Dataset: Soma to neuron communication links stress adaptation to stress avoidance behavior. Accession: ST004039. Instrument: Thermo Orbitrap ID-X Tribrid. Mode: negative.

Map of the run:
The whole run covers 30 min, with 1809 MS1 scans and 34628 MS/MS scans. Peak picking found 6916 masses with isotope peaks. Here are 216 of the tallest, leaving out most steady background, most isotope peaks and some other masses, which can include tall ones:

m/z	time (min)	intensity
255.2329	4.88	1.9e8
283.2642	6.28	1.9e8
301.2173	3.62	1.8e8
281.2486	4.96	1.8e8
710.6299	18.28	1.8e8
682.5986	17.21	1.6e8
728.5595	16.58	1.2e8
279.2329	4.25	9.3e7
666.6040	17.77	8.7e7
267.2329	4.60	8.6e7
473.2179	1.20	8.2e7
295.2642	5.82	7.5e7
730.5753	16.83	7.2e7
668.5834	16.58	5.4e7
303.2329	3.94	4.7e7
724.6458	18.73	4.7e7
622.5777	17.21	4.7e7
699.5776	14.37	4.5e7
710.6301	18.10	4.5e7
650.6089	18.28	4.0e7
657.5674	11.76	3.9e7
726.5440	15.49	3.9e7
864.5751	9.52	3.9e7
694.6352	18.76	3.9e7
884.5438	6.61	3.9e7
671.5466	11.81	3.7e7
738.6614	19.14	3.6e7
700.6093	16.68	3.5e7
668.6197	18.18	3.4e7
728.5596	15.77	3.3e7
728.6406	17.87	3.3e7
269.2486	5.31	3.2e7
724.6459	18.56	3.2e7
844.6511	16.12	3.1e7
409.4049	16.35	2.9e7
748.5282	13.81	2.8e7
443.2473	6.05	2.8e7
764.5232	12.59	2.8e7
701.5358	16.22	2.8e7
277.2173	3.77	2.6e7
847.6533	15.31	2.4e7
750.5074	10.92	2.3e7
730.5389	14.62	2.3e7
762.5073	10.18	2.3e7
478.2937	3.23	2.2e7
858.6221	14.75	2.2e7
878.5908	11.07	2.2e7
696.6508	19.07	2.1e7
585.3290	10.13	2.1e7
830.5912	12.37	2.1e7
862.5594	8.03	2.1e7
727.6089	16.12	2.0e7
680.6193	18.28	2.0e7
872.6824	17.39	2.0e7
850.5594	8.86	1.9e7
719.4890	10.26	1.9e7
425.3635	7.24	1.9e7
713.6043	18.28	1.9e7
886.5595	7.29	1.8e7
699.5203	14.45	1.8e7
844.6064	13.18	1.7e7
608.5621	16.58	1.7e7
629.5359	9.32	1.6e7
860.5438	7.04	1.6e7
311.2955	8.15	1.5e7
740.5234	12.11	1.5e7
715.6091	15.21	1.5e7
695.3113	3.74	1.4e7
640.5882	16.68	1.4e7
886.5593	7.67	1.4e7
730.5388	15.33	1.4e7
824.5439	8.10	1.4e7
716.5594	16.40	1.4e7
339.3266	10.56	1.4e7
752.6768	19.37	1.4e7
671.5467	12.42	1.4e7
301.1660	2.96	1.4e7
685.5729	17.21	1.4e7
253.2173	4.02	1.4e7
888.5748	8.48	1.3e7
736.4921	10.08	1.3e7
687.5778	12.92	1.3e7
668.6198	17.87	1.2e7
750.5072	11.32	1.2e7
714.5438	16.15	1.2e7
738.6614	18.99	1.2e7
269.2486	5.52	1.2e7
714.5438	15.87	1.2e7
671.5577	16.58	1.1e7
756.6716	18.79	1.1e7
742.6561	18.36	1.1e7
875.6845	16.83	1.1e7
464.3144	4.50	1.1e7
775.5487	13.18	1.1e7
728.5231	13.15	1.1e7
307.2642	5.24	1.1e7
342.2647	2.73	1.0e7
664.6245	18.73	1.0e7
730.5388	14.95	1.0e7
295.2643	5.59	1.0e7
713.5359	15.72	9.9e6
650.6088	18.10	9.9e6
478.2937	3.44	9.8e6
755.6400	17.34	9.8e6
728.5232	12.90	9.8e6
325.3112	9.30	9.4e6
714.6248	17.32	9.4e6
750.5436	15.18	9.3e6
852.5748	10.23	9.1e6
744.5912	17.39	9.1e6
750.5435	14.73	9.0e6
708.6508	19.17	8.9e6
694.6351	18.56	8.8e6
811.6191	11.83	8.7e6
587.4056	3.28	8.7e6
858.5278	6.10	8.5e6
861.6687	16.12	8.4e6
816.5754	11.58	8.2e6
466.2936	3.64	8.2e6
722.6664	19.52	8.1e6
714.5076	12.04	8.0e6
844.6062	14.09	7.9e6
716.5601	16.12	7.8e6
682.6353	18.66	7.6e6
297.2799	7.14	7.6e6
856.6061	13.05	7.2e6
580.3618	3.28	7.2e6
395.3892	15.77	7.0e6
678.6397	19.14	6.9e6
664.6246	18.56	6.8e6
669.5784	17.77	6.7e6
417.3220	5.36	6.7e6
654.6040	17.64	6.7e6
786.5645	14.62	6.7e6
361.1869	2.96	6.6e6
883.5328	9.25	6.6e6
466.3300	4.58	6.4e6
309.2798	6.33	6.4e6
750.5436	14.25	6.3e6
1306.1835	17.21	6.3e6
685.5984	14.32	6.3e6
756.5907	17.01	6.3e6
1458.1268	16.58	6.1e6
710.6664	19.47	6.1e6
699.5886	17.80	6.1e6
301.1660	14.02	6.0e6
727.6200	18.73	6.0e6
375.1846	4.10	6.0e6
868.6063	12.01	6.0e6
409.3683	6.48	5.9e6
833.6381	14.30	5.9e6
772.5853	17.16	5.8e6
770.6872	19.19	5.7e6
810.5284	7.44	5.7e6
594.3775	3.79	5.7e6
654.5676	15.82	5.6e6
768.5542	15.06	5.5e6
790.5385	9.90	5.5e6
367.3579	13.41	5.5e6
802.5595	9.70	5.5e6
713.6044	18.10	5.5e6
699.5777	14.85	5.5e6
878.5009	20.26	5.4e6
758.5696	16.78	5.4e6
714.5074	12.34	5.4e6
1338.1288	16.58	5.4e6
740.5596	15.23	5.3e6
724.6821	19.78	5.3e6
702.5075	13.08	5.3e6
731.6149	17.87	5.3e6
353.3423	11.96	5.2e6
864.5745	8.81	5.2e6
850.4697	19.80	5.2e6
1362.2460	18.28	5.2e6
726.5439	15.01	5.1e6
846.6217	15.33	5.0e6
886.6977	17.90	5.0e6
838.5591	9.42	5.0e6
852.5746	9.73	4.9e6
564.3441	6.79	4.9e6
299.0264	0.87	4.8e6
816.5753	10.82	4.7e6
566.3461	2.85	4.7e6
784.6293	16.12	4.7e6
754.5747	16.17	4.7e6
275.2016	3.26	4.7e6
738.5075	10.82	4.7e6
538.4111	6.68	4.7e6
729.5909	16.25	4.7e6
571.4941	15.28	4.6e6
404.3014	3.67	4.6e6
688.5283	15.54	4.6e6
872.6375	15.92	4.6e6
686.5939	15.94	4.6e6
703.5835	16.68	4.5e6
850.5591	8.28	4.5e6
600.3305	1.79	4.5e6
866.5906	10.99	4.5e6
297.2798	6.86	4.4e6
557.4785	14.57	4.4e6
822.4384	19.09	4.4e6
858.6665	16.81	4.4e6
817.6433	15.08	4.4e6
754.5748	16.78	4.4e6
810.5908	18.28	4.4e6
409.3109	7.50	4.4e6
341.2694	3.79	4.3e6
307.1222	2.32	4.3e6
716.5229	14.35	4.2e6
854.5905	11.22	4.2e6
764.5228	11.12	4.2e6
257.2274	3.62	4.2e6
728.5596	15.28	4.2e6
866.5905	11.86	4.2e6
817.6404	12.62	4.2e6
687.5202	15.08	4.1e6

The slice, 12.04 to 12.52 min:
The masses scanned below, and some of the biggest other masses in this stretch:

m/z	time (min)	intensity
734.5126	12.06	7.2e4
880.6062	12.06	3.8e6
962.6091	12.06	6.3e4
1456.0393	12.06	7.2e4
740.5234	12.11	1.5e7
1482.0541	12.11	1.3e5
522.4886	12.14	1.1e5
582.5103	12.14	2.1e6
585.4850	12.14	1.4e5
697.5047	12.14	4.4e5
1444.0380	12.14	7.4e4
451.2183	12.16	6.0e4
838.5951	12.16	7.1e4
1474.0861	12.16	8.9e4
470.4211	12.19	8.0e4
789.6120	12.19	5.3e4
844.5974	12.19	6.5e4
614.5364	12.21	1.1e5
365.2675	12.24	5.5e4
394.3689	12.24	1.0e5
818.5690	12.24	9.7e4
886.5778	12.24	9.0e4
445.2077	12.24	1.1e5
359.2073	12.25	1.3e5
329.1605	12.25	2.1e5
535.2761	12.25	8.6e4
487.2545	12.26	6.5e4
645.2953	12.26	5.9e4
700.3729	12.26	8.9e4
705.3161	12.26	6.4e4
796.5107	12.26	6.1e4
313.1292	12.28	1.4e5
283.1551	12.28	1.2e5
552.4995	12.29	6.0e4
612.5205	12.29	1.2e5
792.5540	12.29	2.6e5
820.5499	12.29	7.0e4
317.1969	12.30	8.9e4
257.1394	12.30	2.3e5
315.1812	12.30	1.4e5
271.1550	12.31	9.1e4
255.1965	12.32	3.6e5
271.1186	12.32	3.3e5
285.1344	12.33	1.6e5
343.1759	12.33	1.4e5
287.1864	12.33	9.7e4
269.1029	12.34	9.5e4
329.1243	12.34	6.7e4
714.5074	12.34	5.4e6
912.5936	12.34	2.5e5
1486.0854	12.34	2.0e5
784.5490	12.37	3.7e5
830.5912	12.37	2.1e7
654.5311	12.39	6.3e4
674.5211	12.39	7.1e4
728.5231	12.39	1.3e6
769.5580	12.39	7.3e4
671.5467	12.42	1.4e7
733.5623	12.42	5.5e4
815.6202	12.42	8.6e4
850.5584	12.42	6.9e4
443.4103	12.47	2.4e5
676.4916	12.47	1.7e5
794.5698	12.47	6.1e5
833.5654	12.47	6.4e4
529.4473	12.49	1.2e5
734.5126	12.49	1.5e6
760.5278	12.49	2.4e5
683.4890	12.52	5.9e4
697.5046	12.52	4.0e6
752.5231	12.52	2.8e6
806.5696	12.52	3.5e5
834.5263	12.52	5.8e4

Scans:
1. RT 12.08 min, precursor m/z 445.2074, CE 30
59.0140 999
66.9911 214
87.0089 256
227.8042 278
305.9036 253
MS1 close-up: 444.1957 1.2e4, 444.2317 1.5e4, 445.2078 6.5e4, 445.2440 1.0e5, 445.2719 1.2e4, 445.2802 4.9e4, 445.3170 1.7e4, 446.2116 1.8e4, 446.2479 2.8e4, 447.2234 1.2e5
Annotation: Tentative composition C21H33O10-. This scan alone may not settle the call. Confidence 0.88. The spectrum may be mixed.
Peak assignments:
87.0089 C3H3O3-
59.0140 C2H3O2-

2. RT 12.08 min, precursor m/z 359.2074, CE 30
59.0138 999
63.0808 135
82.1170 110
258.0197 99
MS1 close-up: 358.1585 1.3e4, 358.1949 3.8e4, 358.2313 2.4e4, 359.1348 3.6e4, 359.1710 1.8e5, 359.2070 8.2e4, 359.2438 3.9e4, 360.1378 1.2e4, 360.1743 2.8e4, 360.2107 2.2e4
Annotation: Tentative composition C18H31O7-. Confidence 0.65. The spectrum may be mixed.
Peak assignments:
59.0138 C2H3O2-

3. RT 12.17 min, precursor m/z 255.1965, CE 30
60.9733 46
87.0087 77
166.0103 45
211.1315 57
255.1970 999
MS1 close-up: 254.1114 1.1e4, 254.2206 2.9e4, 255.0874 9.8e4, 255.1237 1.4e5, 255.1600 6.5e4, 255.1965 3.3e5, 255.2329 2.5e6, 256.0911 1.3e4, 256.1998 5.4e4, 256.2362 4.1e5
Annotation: Tentative composition C15H27O3-. The spectrum may be mixed.

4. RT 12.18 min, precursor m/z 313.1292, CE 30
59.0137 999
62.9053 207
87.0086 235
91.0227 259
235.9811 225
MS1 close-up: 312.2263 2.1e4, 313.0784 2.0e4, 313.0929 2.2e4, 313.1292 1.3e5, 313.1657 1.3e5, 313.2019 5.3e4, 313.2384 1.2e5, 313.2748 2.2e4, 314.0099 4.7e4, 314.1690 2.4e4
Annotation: Tentative composition C15H21O7-. Confidence 0.64. The spectrum may be mixed.
Peak assignments:
87.0086 C3H3O3-
59.0137 C2H3O2-

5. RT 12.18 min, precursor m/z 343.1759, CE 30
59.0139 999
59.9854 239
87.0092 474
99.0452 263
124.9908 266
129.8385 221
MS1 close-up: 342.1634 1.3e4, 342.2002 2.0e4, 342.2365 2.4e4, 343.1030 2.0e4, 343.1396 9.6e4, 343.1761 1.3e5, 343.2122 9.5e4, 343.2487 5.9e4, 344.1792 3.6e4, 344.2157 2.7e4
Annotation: Tentative composition C17H27O7-. Confidence 0.69. The spectrum may be mixed.
Peak assignments:
99.0452 C5H7O2-
87.0092 C3H3O3-
59.0139 C2H3O2-

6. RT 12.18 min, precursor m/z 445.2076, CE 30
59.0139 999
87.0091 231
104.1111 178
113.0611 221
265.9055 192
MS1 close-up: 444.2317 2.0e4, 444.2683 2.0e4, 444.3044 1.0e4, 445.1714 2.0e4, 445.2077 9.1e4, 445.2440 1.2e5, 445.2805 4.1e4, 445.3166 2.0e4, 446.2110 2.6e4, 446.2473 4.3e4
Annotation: Tentative composition C21H33O10-. This scan alone may not settle the call. Confidence 0.88. The spectrum may be mixed.
Peak assignments:
113.0611 C6H9O2-
87.0091 C3H3O3-
59.0139 C2H3O2-

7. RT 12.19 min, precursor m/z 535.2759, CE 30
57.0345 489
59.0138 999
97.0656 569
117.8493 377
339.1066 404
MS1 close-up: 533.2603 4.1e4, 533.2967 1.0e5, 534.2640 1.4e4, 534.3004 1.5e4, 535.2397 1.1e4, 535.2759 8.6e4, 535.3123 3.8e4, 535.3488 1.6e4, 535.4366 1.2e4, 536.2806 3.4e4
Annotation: Tentative composition C25H43O12-. Another ion of the same compound would help confirm this. Confidence 0.66.
Peak assignments:
97.0656 C6H9O-
59.0138 C2H3O2-
57.0345 C3H5O-

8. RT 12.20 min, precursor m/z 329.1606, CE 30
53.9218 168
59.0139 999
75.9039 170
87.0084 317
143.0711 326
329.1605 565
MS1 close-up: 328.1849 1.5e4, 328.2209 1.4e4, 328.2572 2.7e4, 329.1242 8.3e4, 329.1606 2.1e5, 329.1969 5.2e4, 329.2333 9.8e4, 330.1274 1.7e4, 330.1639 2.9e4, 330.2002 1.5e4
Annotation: Tentative composition C16H25O7-. This scan alone may not settle the call. Confidence 0.89. The spectrum may be mixed.
Peak assignments:
329.1605 precursor
143.0711 C7H11O3-
87.0084 C3H3O3-
59.0139 C2H3O2-

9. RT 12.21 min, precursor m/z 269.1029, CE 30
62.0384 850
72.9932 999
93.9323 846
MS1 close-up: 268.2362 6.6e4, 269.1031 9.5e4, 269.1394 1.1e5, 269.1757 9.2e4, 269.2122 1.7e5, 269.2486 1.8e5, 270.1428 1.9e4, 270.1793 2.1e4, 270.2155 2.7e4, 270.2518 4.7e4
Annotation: Tentative composition C13H17O6-. The spectrum may be mixed.

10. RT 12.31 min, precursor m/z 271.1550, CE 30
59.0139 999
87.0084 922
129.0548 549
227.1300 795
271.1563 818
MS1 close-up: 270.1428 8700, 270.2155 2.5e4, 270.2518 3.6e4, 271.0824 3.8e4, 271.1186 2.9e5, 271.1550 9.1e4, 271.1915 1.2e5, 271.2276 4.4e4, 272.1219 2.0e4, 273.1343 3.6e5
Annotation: Tentative composition C14H23O5-. Confidence 0.90. The spectrum may be mixed.
Peak assignments:
271.1563 precursor
129.0548 C6H9O3-
87.0084 C3H3O3-
59.0139 C2H3O2-

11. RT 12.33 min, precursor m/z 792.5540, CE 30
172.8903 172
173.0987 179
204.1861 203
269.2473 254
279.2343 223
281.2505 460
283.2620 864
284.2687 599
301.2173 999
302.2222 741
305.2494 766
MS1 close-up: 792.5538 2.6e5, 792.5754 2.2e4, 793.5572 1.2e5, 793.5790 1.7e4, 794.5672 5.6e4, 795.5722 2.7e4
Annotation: Probably PE 40:5, C45H80NO8P, as [M-H]-.

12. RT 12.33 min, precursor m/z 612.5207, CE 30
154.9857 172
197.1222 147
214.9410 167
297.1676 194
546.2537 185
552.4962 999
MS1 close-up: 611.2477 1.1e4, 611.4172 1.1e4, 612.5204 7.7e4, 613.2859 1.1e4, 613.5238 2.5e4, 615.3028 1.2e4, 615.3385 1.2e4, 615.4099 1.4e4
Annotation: Tentative composition C36H70NO6-.

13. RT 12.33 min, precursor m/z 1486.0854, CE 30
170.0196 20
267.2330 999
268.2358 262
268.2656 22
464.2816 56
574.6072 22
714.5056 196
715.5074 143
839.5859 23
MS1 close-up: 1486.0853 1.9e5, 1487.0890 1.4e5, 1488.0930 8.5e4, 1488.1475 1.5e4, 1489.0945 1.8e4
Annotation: Tentative composition C82H155N2O16P2-. Another ion of the same compound would help confirm this. Confidence 0.64.
Peak assignments:
464.2816 C29H38NO4-
267.2330 C17H31O2-

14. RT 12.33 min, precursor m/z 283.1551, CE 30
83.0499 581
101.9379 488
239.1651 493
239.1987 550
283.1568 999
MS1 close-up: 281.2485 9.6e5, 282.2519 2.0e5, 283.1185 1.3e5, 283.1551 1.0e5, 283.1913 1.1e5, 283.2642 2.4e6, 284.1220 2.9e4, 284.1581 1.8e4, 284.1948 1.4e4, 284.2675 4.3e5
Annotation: Tentative composition C15H23O5-. Confidence 0.85. The spectrum may be mixed.
Peak assignments:
283.1568 precursor
239.1651 C14H23O3-
83.0499 C5H7O-

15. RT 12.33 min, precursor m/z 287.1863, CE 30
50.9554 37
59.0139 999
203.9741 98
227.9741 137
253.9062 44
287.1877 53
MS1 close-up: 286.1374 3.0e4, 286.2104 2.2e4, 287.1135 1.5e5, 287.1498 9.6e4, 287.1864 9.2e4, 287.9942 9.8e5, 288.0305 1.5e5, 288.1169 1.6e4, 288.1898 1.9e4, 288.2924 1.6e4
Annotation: Tentative composition C15H27O5-. Another ion of the same compound would help confirm this. Confidence 0.86. The spectrum may be mixed.
Peak assignments:
287.1877 precursor
59.0139 C2H3O2-

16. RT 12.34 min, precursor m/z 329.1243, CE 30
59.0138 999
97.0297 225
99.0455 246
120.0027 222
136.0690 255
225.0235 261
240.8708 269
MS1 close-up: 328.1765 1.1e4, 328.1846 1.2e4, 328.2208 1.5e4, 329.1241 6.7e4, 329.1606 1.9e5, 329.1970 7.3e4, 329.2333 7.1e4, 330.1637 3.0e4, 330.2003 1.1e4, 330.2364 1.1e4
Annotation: Ion formula C15H21O8-; adduct and structure open. This scan alone may not settle the call. Confidence 0.96. The spectrum may be mixed.
Peak assignments:
99.0455 C5H7O2-
97.0297 C5H5O2-
59.0138 C2H3O2-

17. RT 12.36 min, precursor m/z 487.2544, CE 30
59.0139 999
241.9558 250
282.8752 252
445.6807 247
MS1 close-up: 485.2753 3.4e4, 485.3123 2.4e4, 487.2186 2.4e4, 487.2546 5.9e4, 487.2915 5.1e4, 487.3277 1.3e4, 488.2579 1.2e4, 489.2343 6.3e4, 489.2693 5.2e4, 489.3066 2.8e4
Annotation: Tentative composition C24H39O10-. This scan alone may not settle the call. Confidence 0.88. The spectrum may be mixed.
Peak assignments:
59.0139 C2H3O2-

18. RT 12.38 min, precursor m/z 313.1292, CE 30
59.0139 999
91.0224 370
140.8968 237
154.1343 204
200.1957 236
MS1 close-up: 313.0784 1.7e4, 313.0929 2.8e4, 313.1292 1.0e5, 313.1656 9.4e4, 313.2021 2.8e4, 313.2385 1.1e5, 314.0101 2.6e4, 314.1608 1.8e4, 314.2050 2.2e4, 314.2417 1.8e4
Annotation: Tentative composition C15H21O7-. This scan alone may not settle the call. The spectrum may be mixed.

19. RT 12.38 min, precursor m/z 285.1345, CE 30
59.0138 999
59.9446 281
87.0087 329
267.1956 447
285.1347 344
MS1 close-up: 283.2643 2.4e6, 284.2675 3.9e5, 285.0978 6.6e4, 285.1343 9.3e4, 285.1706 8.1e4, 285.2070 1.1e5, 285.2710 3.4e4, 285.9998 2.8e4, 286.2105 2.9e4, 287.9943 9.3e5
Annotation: Ion C14H21O6-, likely [M-H]- of C14H22O6; structure open. This scan alone may not settle the call. Confidence 0.81. The spectrum may be mixed.
Peak assignments:
285.1347 precursor
87.0087 C3H3O3-
59.0138 C2H3O2-

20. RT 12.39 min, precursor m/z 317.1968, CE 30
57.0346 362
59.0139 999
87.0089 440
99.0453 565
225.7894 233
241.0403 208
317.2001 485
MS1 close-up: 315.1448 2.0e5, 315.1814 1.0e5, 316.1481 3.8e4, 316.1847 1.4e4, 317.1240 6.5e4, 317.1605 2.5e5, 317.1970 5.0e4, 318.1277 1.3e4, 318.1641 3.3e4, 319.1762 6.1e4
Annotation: Ion formula C16H29O6-; adduct and structure open. Confidence 0.98.
Peak assignments:
317.2001 precursor
99.0453 C5H7O2-
87.0089 C3H3O3-
59.0139 C2H3O2-
57.0346 C3H5O-

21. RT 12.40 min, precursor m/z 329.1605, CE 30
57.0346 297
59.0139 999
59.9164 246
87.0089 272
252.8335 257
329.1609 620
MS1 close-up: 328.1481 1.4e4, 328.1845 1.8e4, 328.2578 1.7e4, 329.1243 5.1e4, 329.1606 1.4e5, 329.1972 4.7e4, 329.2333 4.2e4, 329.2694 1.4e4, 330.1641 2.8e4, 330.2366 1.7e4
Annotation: Ion formula C16H25O7-; adduct and structure open. Confidence 0.94.
Peak assignments:
329.1609 precursor
87.0089 C3H3O3-
59.0139 C2H3O2-
57.0346 C3H5O-

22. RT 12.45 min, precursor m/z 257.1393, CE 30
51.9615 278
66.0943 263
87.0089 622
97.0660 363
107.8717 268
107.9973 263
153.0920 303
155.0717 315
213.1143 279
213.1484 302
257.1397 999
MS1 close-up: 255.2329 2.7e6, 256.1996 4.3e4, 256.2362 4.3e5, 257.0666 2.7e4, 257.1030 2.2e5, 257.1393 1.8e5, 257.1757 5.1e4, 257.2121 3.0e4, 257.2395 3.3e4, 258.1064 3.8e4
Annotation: Tentative composition C13H21O5-. The spectrum may be mixed.

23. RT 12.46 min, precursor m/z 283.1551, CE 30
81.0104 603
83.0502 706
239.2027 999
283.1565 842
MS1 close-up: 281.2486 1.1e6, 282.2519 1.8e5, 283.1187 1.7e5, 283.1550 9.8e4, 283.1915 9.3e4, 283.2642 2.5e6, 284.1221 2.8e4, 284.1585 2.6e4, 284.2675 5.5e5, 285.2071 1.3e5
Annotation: Ion formula C15H23O5-; adduct and structure open. This scan alone may not settle the call. The spectrum may be mixed.

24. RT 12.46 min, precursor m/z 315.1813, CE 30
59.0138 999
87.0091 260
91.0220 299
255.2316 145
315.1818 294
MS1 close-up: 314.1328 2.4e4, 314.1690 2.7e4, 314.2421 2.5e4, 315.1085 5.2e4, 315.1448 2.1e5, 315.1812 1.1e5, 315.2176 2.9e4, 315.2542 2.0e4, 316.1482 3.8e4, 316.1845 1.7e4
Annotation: Tentative composition C16H27O6-. Confidence 0.66. The spectrum may be mixed.
Peak assignments:
315.1818 precursor
87.0091 C3H3O3-
59.0138 C2H3O2-

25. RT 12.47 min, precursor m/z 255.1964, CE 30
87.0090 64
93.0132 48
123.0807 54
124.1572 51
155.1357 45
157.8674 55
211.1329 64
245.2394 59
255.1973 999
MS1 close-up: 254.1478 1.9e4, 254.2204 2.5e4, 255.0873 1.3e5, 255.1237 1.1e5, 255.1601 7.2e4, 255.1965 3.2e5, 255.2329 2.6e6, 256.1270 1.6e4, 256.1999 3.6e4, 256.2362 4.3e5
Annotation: Ion formula C15H27O3-; adduct and structure open. This scan alone may not settle the call. The spectrum may be mixed.

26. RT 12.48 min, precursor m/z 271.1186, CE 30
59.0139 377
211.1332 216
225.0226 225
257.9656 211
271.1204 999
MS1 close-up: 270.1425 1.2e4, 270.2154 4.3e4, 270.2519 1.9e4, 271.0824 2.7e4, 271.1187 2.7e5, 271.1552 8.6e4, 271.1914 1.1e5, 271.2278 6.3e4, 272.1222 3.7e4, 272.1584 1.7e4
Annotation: Tentative composition C13H19O6-. Confidence 0.64. The spectrum may be mixed.
Peak assignments:
271.1204 precursor
59.0139 C2H3O2-

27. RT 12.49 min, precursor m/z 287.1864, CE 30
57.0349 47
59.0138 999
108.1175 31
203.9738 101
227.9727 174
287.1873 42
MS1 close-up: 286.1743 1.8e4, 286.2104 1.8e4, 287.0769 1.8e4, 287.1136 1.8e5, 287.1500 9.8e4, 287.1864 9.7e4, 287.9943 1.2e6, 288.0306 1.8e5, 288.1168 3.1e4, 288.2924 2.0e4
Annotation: Tentative composition C15H27O5-. Another ion of the same compound would help confirm this. Confidence 0.83. The spectrum may be mixed.
Peak assignments:
287.1873 precursor
59.0138 C2H3O2-
57.0349 C3H5O-

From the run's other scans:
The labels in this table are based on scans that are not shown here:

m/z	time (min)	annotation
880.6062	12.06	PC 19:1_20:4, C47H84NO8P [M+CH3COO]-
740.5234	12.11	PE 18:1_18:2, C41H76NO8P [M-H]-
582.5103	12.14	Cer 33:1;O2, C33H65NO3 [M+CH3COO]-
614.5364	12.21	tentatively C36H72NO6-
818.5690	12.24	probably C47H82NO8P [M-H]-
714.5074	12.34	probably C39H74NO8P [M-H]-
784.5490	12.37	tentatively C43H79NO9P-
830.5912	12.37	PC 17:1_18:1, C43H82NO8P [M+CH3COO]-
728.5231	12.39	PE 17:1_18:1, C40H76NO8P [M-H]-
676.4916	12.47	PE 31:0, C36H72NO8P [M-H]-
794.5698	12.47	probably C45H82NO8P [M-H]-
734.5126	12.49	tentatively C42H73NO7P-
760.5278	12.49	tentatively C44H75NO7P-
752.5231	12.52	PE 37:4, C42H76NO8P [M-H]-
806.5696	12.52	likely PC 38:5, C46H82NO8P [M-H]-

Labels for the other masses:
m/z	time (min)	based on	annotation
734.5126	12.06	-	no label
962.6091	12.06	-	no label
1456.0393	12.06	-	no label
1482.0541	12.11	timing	probably [2M-H]- of the molecule that gives 740.5234 (PE 18:1_18:2)
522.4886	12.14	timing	probably [M-H]- of the molecule that gives 582.5103 (Cer 33:1;O2)
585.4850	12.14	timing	probably [M+NO3]- of the molecule that gives 582.5103 (Cer 33:1;O2)
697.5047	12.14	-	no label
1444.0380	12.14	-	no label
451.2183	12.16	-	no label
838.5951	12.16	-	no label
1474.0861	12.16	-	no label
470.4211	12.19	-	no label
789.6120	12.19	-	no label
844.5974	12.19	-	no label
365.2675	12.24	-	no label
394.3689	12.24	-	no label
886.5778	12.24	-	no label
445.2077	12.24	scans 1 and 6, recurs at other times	tentatively C21H33O10- (the spectrum may be mixed) (perhaps background, or a peak's tail)
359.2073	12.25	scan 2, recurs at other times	tentatively C18H31O7- (the spectrum may be mixed) (perhaps background, or a peak's tail)
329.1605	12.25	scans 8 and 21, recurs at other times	tentatively C16H25O7- (the spectrum may be mixed) (perhaps background, or a peak's tail)
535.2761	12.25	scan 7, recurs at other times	tentatively C25H43O12- (perhaps background, or a peak's tail)
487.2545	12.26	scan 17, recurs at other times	tentatively C24H39O10- (the spectrum may be mixed) (perhaps background, or a peak's tail)
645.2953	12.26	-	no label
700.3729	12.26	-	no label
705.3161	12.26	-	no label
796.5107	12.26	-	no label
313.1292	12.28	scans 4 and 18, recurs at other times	tentatively C15H21O7- (the spectrum may be mixed) (perhaps background, or a peak's tail)
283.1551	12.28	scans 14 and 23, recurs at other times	tentatively C15H23O5- (the spectrum may be mixed) (perhaps background, or a peak's tail)
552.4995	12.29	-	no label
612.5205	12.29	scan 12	tentatively C36H70NO6-
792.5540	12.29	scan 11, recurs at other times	likely PE 40:5, C45H80NO8P [M-H]- (perhaps background, or a peak's tail)
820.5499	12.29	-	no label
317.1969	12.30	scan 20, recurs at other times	C16H29O6- (perhaps background, or a peak's tail)
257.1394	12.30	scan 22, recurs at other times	tentatively C13H21O5- (the spectrum may be mixed) (perhaps background, or a peak's tail)
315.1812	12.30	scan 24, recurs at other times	tentatively C16H27O6- (the spectrum may be mixed) (perhaps background, or a peak's tail)
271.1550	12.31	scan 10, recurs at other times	tentatively C14H23O5- (the spectrum may be mixed) (perhaps background, or a peak's tail)
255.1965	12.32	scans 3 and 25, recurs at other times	tentatively C15H27O3- (the spectrum may be mixed) (perhaps background, or a peak's tail)
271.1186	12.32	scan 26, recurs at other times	tentatively C13H19O6- (the spectrum may be mixed) (perhaps background, or a peak's tail)
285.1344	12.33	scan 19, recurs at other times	probably C14H22O6 [M-H]- (the spectrum may be mixed) (perhaps background, or a peak's tail)
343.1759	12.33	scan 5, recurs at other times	tentatively C17H27O7- (the spectrum may be mixed) (perhaps background, or a peak's tail)
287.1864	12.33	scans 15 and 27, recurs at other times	tentatively C15H27O5- (the spectrum may be mixed) (perhaps background, or a peak's tail)
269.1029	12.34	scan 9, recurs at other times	tentatively C13H17O6- (the spectrum may be mixed) (perhaps background, or a peak's tail)
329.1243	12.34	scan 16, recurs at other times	probably C15H21O8- (the spectrum may be mixed) (perhaps background, or a peak's tail)
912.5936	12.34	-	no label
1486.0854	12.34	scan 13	tentatively C82H155N2O16P2-
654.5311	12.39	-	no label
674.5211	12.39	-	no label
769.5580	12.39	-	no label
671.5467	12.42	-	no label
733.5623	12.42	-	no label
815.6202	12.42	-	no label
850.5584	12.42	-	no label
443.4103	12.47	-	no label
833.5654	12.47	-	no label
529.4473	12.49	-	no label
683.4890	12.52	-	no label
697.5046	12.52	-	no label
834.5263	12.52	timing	probably [M-H+CH3COONa]- of the molecule that gives 752.5231 (PE 37:4)

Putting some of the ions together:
- At 12.11 min, 2 masses probably come from one molecule, PE 18:1_18:2 (C41H76NO8P): 740.5234 [M-H]- and 1482.0541 [2M-H]-.
- At 12.14 min, 3 masses probably come from one molecule, Cer 33:1;O2 (C33H65NO3): 582.5103 [M+CH3COO]-, 522.4886 [M-H]- and 585.4850 [M+NO3]-.
- At 12.52 min, 2 masses probably come from one molecule, PE 37:4 (C42H76NO8P): 752.5231 [M-H]- and 834.5263 [M-H+CH3COONa]-.